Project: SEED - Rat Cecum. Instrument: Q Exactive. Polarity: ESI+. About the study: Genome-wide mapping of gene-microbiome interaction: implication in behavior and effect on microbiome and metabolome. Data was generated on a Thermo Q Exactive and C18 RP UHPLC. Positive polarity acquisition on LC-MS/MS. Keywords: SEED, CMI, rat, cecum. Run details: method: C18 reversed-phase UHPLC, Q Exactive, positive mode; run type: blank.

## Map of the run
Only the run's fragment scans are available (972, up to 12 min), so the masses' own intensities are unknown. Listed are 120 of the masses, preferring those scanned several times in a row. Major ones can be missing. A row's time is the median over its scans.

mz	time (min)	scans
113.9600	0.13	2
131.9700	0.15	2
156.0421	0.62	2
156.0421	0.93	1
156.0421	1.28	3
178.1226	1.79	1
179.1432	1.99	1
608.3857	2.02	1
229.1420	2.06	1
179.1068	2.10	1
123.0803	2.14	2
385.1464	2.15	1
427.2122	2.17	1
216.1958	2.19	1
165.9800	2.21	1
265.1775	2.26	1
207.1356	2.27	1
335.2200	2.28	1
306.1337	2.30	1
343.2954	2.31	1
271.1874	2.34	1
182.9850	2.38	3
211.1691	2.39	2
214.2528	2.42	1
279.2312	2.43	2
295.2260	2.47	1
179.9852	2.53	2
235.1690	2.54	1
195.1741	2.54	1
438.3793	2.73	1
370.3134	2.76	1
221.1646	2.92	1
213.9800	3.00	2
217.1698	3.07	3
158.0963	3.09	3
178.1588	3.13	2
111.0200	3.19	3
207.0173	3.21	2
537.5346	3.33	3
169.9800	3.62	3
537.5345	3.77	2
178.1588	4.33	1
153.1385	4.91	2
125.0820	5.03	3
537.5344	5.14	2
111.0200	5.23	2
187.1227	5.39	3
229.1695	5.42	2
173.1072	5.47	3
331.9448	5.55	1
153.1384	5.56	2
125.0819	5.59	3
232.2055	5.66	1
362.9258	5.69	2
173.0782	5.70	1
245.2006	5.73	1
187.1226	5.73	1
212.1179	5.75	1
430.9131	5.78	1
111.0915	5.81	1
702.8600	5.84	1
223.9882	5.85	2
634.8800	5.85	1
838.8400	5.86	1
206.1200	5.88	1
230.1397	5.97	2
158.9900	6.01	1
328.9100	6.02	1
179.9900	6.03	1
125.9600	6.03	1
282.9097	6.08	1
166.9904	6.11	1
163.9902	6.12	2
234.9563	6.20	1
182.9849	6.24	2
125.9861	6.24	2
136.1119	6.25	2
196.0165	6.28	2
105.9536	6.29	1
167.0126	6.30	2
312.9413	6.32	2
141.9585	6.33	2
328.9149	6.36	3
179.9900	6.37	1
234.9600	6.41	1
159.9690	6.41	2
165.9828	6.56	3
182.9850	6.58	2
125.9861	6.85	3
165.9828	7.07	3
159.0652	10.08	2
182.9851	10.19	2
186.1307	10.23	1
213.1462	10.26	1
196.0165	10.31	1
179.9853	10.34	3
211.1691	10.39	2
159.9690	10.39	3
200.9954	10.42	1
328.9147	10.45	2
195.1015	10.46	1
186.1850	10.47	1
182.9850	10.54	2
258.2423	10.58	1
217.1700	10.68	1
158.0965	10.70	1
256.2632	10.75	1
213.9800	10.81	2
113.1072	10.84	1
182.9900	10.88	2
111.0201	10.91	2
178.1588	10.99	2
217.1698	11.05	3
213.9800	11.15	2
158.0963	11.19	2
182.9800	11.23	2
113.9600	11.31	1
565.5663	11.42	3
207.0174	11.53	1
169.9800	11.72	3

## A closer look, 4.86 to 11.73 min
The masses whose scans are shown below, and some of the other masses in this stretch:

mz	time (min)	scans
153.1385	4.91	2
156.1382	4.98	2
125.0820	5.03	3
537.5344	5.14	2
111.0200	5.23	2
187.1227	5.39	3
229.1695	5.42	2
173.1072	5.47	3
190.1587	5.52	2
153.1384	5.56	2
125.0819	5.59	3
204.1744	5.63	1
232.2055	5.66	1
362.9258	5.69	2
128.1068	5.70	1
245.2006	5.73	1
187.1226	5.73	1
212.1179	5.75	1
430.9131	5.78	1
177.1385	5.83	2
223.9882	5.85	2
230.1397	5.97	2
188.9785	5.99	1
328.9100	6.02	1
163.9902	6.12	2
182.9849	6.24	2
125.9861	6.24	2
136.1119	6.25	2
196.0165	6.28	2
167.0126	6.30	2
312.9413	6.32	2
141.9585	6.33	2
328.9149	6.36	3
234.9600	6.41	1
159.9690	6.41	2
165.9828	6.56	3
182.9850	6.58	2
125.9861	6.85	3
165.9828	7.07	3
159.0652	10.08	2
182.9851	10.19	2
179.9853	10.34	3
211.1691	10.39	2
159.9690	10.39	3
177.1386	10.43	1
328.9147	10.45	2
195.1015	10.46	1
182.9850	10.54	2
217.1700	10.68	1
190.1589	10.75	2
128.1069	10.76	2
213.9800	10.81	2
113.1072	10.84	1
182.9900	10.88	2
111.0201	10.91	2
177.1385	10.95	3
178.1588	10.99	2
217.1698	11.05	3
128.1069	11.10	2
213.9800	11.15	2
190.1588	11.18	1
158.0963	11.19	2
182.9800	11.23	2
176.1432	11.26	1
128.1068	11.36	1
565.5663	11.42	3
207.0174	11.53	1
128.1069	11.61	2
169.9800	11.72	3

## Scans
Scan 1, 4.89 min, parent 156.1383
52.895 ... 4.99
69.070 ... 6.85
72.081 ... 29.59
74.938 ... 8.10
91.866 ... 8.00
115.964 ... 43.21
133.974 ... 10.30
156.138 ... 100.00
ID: Ion C9H18NO+, likely [M+H]+ of C9H17NO; structure open.

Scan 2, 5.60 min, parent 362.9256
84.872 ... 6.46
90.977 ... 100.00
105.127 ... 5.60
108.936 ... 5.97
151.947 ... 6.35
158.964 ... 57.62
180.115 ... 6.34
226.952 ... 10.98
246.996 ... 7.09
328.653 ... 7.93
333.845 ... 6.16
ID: Reads as salt cluster ion. Estimated probability 0.94.

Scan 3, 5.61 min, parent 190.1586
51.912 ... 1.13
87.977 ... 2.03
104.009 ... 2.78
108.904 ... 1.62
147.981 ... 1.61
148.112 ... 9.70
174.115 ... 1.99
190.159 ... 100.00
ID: Ion formula C13H20N+; adduct and structure open.

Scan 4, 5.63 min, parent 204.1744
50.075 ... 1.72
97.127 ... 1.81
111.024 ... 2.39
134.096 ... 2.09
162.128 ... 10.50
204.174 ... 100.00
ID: Ion formula C14H22N+; adduct and structure open. Estimated probability 0.97.
Peak formulas, by exact mass: m/z 134.096 C9H12N+ (loss of C5H10); m/z 162.128 C11H16N+ (loss of C3H6); m/z 204.174 C14H22N+ (precursor)

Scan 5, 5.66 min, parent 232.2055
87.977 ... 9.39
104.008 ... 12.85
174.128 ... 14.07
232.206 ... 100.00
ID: Ion formula C16H26N+; adduct and structure open. This scan alone may not settle the call.

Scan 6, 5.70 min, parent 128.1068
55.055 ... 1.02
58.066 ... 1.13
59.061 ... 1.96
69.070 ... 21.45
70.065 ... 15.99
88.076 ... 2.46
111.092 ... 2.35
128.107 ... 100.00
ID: Ion formula C7H14NO+; adduct and structure open. Estimated probability 0.99.
Peak formulas, by exact mass: m/z 55.055 C4H7+ (loss of C3H7NO); m/z 58.066 C3H8N+ (loss of C4H6O); m/z 69.070 C5H9+ (loss of C2H5NO); m/z 70.065 C4H8N+ (loss of C3H6O); m/z 88.076 C4H10NO+ (loss of C3H4); m/z 128.107 C7H14NO+ (precursor)

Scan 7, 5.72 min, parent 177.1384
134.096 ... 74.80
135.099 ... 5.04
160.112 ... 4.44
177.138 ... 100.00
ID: Ion C11H17N2+, likely [M+H]+ of C11H16N2; structure open. Estimated probability 0.89.
Peak formulas, by exact mass: m/z 134.096 C9H12N+ (loss of C2H5N); m/z 160.112 C11H14N+ (loss of NH3); m/z 177.138 C11H17N2+ (precursor)
Possible structures for C11H16N2 [M+H]+ (probability): 1-(3-Methylphenyl)piperazine, Cc1cccc(N2CCNCC2)c1 (0.10); 1-(4-methylphenyl)piperazine, Cc1ccc(N2CCNCC2)cc1 (0.05); Ortho-Methylphenylpiperazine, Cc1ccccc1N1CCNCC1 (0.03); 1-methyl-3-phenylpiperazine, CN1CCNC(c2ccccc2)C1 (0.03); other (0.79)

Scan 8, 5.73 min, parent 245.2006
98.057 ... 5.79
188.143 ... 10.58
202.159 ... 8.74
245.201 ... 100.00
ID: Ion C16H25N2+, likely [M+H]+ of C16H24N2; structure open. Estimated probability 0.89.
Peak formulas, by exact mass: m/z 188.143 C13H18N+ (loss of C3H7N); m/z 202.159 C14H20N+ (loss of C2H5N); m/z 245.201 C16H25N2+ (precursor)
Possible structures for C16H24N2 [M+H]+ (probability): CC12CNCC(C)(CN(Cc3ccccc3)C1)C2 (0.13); other (0.87)

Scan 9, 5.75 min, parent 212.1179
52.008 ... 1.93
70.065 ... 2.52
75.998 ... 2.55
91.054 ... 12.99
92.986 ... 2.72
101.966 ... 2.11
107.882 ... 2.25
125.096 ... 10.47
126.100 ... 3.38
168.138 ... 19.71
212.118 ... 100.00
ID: Unassigned.

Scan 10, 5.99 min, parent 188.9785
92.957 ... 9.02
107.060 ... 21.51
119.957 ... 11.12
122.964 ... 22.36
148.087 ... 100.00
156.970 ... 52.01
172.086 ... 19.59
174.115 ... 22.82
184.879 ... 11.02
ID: Reads as inorganic or metal-containing ion. Estimated probability 0.80.

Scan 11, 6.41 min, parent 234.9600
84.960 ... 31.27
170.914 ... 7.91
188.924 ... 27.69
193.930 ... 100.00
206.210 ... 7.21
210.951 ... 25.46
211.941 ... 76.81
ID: Reads as inorganic or metal-containing ion. Estimated probability 0.80.

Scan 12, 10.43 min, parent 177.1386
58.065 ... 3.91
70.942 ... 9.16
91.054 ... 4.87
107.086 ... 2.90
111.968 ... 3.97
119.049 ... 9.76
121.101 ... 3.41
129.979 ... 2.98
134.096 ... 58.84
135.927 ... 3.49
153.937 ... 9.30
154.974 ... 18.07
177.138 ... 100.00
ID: Ion formula C11H17N2+; adduct and structure open. This ion alone may not settle the call. Estimated probability 0.92.
Peak formulas, by exact mass: m/z 58.065 C3H8N+ (loss of C8H9N); m/z 91.054 C7H7+ (loss of C4H10N2); m/z 107.086 C8H11+ (loss of C3H6N2); m/z 121.101 C9H13+ (loss of C2H4N2); m/z 134.096 C9H12N+ (loss of C2H5N); m/z 177.138 C11H17N2+ (precursor)

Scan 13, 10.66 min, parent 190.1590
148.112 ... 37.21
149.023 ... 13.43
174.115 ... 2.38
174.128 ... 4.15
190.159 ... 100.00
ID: Ion formula C13H20N+; adduct and structure open. Estimated probability 1.00.
Peak formulas, by exact mass: m/z 148.112 C10H14N+ (loss of C3H6); m/z 174.128 C12H16N+ (loss of CH4); m/z 190.159 C13H20N+ (precursor)

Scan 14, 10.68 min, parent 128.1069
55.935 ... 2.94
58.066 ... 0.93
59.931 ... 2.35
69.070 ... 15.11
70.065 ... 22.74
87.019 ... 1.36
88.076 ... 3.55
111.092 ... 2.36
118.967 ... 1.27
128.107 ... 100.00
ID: Ion formula C7H14NO+; adduct and structure open. Estimated probability 0.99.
Peak formulas, by exact mass: m/z 58.066 C3H8N+ (loss of C4H6O); m/z 69.070 C5H9+ (loss of C2H5NO); m/z 70.065 C4H8N+ (loss of C3H6O); m/z 88.076 C4H10NO+ (loss of C3H4); m/z 128.107 C7H14NO+ (precursor)

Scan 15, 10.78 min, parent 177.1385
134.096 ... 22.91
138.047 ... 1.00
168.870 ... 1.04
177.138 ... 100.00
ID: Ion C11H17N2+, likely [M+H]+ of C11H16N2; structure open. Estimated probability 0.90.
Peak formulas, by exact mass: m/z 134.096 C9H12N+ (loss of C2H5N); m/z 177.138 C11H17N2+ (precursor)
Possible structures for C11H16N2 [M+H]+ (probability): 1-(3-Methylphenyl)piperazine, Cc1cccc(N2CCNCC2)c1 (0.15); other (0.85)

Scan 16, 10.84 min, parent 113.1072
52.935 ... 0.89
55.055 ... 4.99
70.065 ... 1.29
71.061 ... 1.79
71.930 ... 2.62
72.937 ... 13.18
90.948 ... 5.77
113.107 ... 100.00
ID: Reads as inorganic or metal-containing ion. Estimated probability 0.80.

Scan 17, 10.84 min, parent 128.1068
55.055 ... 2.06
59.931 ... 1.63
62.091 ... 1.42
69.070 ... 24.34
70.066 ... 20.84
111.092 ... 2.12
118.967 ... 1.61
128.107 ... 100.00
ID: Ion formula C7H14NO+; adduct and structure open. Estimated probability 0.99.
Peak formulas, by exact mass: m/z 55.055 C4H7+ (loss of C3H7NO); m/z 69.070 C5H9+ (loss of C2H5NO); m/z 70.066 C4H8N+ (loss of C3H6O); m/z 128.107 C7H14NO+ (precursor)

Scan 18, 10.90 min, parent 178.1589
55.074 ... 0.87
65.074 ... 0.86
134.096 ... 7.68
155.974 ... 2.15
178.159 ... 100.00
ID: Ion C12H20N+, likely [M+H]+ of C12H19N; structure open. Estimated probability 0.92.
Peak formulas, by exact mass: m/z 134.096 C9H12N+ (loss of C3H8); m/z 178.159 C12H20N+ (precursor)

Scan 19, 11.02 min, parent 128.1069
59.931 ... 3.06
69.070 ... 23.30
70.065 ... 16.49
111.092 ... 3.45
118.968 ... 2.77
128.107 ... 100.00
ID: Ion formula C7H14NO+; adduct and structure open. Estimated probability 1.00.
Peak formulas, by exact mass: m/z 69.070 C5H9+ (loss of C2H5NO); m/z 70.065 C4H8N+ (loss of C3H6O); m/z 128.107 C7H14NO+ (precursor)

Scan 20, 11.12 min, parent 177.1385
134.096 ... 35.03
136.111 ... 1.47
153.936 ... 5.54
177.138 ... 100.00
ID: Ion C11H17N2+, likely [M+H]+ of C11H16N2; structure open. Estimated probability 0.89.
Peak formulas, by exact mass: m/z 134.096 C9H12N+ (loss of C2H5N); m/z 136.111 C9H14N+ (loss of C2H3N); m/z 177.138 C11H17N2+ (precursor)
Possible structures for C11H16N2 [M+H]+ (probability): 1-(3-Methylphenyl)piperazine, Cc1cccc(N2CCNCC2)c1 (0.10); 1-(4-methylphenyl)piperazine, Cc1ccc(N2CCNCC2)cc1 (0.05); Ortho-Methylphenylpiperazine, Cc1ccccc1N1CCNCC1 (0.03); 1-methyl-3-phenylpiperazine, CN1CCNC(c2ccccc2)C1 (0.03); other (0.79)

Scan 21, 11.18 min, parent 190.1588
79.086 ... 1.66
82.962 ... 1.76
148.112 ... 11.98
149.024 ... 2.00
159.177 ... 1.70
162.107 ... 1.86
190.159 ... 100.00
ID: Ion formula C13H20N+; adduct and structure open. Estimated probability 0.93.
Peak formulas, by exact mass: m/z 148.112 C10H14N+ (loss of C3H6); m/z 190.159 C13H20N+ (precursor)

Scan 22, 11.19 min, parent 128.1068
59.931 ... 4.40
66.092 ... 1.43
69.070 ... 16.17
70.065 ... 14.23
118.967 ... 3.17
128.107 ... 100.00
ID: Ion formula C7H14NO+; adduct and structure open. Estimated probability 0.99.
Peak formulas, by exact mass: m/z 69.070 C5H9+ (loss of C2H5NO); m/z 70.065 C4H8N+ (loss of C3H6O); m/z 128.107 C7H14NO+ (precursor)

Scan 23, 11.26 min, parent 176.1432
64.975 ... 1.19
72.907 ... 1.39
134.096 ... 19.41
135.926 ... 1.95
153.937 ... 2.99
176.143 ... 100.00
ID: Ion formula C12H18N+; adduct and structure open. Estimated probability 0.97.
Peak formulas, by exact mass: m/z 134.096 C9H12N+ (loss of C3H6); m/z 176.143 C12H18N+ (precursor)

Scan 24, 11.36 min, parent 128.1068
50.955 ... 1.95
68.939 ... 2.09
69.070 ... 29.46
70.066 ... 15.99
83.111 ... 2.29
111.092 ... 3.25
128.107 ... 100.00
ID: Ion formula C7H14NO+; adduct and structure open. Estimated probability 1.00.
Peak formulas, by exact mass: m/z 69.070 C5H9+ (loss of C2H5NO); m/z 70.066 C4H8N+ (loss of C3H6O); m/z 128.107 C7H14NO+ (precursor)

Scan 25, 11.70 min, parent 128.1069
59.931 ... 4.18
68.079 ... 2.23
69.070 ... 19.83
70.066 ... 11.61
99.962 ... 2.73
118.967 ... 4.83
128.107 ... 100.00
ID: Ion formula C7H14NO+; adduct and structure open. Estimated probability 0.99.
Peak formulas, by exact mass: m/z 69.070 C5H9+ (loss of C2H5NO); m/z 70.066 C4H8N+ (loss of C3H6O); m/z 128.107 C7H14NO+ (precursor)

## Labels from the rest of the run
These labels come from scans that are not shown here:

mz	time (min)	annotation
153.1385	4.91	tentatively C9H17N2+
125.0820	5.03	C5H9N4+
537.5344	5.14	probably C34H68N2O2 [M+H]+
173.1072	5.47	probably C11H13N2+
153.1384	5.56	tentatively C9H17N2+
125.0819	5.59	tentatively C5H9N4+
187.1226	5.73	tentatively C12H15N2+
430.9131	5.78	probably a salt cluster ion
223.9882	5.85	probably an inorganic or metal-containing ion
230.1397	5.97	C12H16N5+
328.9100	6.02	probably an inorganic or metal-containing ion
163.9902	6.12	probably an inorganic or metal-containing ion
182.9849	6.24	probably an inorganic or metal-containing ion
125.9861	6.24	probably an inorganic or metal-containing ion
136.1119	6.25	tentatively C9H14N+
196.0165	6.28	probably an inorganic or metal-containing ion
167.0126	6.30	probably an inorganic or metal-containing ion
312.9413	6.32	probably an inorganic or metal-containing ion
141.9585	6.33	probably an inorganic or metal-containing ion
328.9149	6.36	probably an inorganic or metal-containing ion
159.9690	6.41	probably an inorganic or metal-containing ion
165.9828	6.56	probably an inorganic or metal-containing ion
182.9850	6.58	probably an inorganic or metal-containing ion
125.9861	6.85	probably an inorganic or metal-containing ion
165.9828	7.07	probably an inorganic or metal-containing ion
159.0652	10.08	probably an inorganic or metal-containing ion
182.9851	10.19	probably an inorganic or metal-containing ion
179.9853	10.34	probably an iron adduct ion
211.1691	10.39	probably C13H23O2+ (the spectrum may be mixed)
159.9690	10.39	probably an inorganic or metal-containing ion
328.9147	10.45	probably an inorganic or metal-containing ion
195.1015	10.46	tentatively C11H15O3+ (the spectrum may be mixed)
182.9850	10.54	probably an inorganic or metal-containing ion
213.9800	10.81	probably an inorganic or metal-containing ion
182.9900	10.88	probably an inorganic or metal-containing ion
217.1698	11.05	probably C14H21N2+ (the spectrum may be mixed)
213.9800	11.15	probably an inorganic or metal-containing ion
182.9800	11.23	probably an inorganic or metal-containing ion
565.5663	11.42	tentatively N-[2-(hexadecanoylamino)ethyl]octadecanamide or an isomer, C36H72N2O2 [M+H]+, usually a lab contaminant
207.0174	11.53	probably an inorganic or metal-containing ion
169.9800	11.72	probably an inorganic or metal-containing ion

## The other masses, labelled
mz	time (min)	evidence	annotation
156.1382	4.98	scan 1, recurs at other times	probably C9H17NO [M+H]+ (perhaps background, or a peak's tail)
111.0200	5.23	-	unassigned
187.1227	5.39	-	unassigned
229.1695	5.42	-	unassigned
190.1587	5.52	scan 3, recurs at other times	probably C13H20N+ (perhaps background, or a peak's tail)
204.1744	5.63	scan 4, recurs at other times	C14H22N+ (perhaps background, or a peak's tail)
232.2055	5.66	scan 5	probably C16H26N+
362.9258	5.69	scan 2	probably a salt cluster ion
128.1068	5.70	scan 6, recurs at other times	C7H14NO+ (perhaps background, or a peak's tail)
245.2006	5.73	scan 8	probably C16H24N2 [M+H]+
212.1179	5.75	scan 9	unassigned
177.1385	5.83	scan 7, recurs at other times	probably C11H16N2 [M+H]+ (perhaps background, or a peak's tail)
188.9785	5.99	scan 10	probably an inorganic or metal-containing ion
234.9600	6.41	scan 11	probably an inorganic or metal-containing ion
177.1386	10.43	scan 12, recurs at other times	probably C11H17N2+ (perhaps background, or a peak's tail)
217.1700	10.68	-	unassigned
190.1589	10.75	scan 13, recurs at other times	C13H20N+ (perhaps background, or a peak's tail)
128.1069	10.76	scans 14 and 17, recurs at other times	C7H14NO+ (perhaps background, or a peak's tail)
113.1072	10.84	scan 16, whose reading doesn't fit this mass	unassigned
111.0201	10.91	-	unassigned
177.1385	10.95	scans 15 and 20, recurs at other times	probably C11H16N2 [M+H]+ (perhaps background, or a peak's tail)
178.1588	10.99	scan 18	probably C12H19N [M+H]+
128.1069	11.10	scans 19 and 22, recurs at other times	C7H14NO+ (perhaps background, or a peak's tail)
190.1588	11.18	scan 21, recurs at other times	C13H20N+ (perhaps background, or a peak's tail)
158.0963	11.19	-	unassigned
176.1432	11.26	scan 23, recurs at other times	C12H18N+ (perhaps background, or a peak's tail)
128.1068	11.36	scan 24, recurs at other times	C7H14NO+ (perhaps background, or a peak's tail)
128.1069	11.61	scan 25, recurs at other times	C7H14NO+ (perhaps background, or a peak's tail)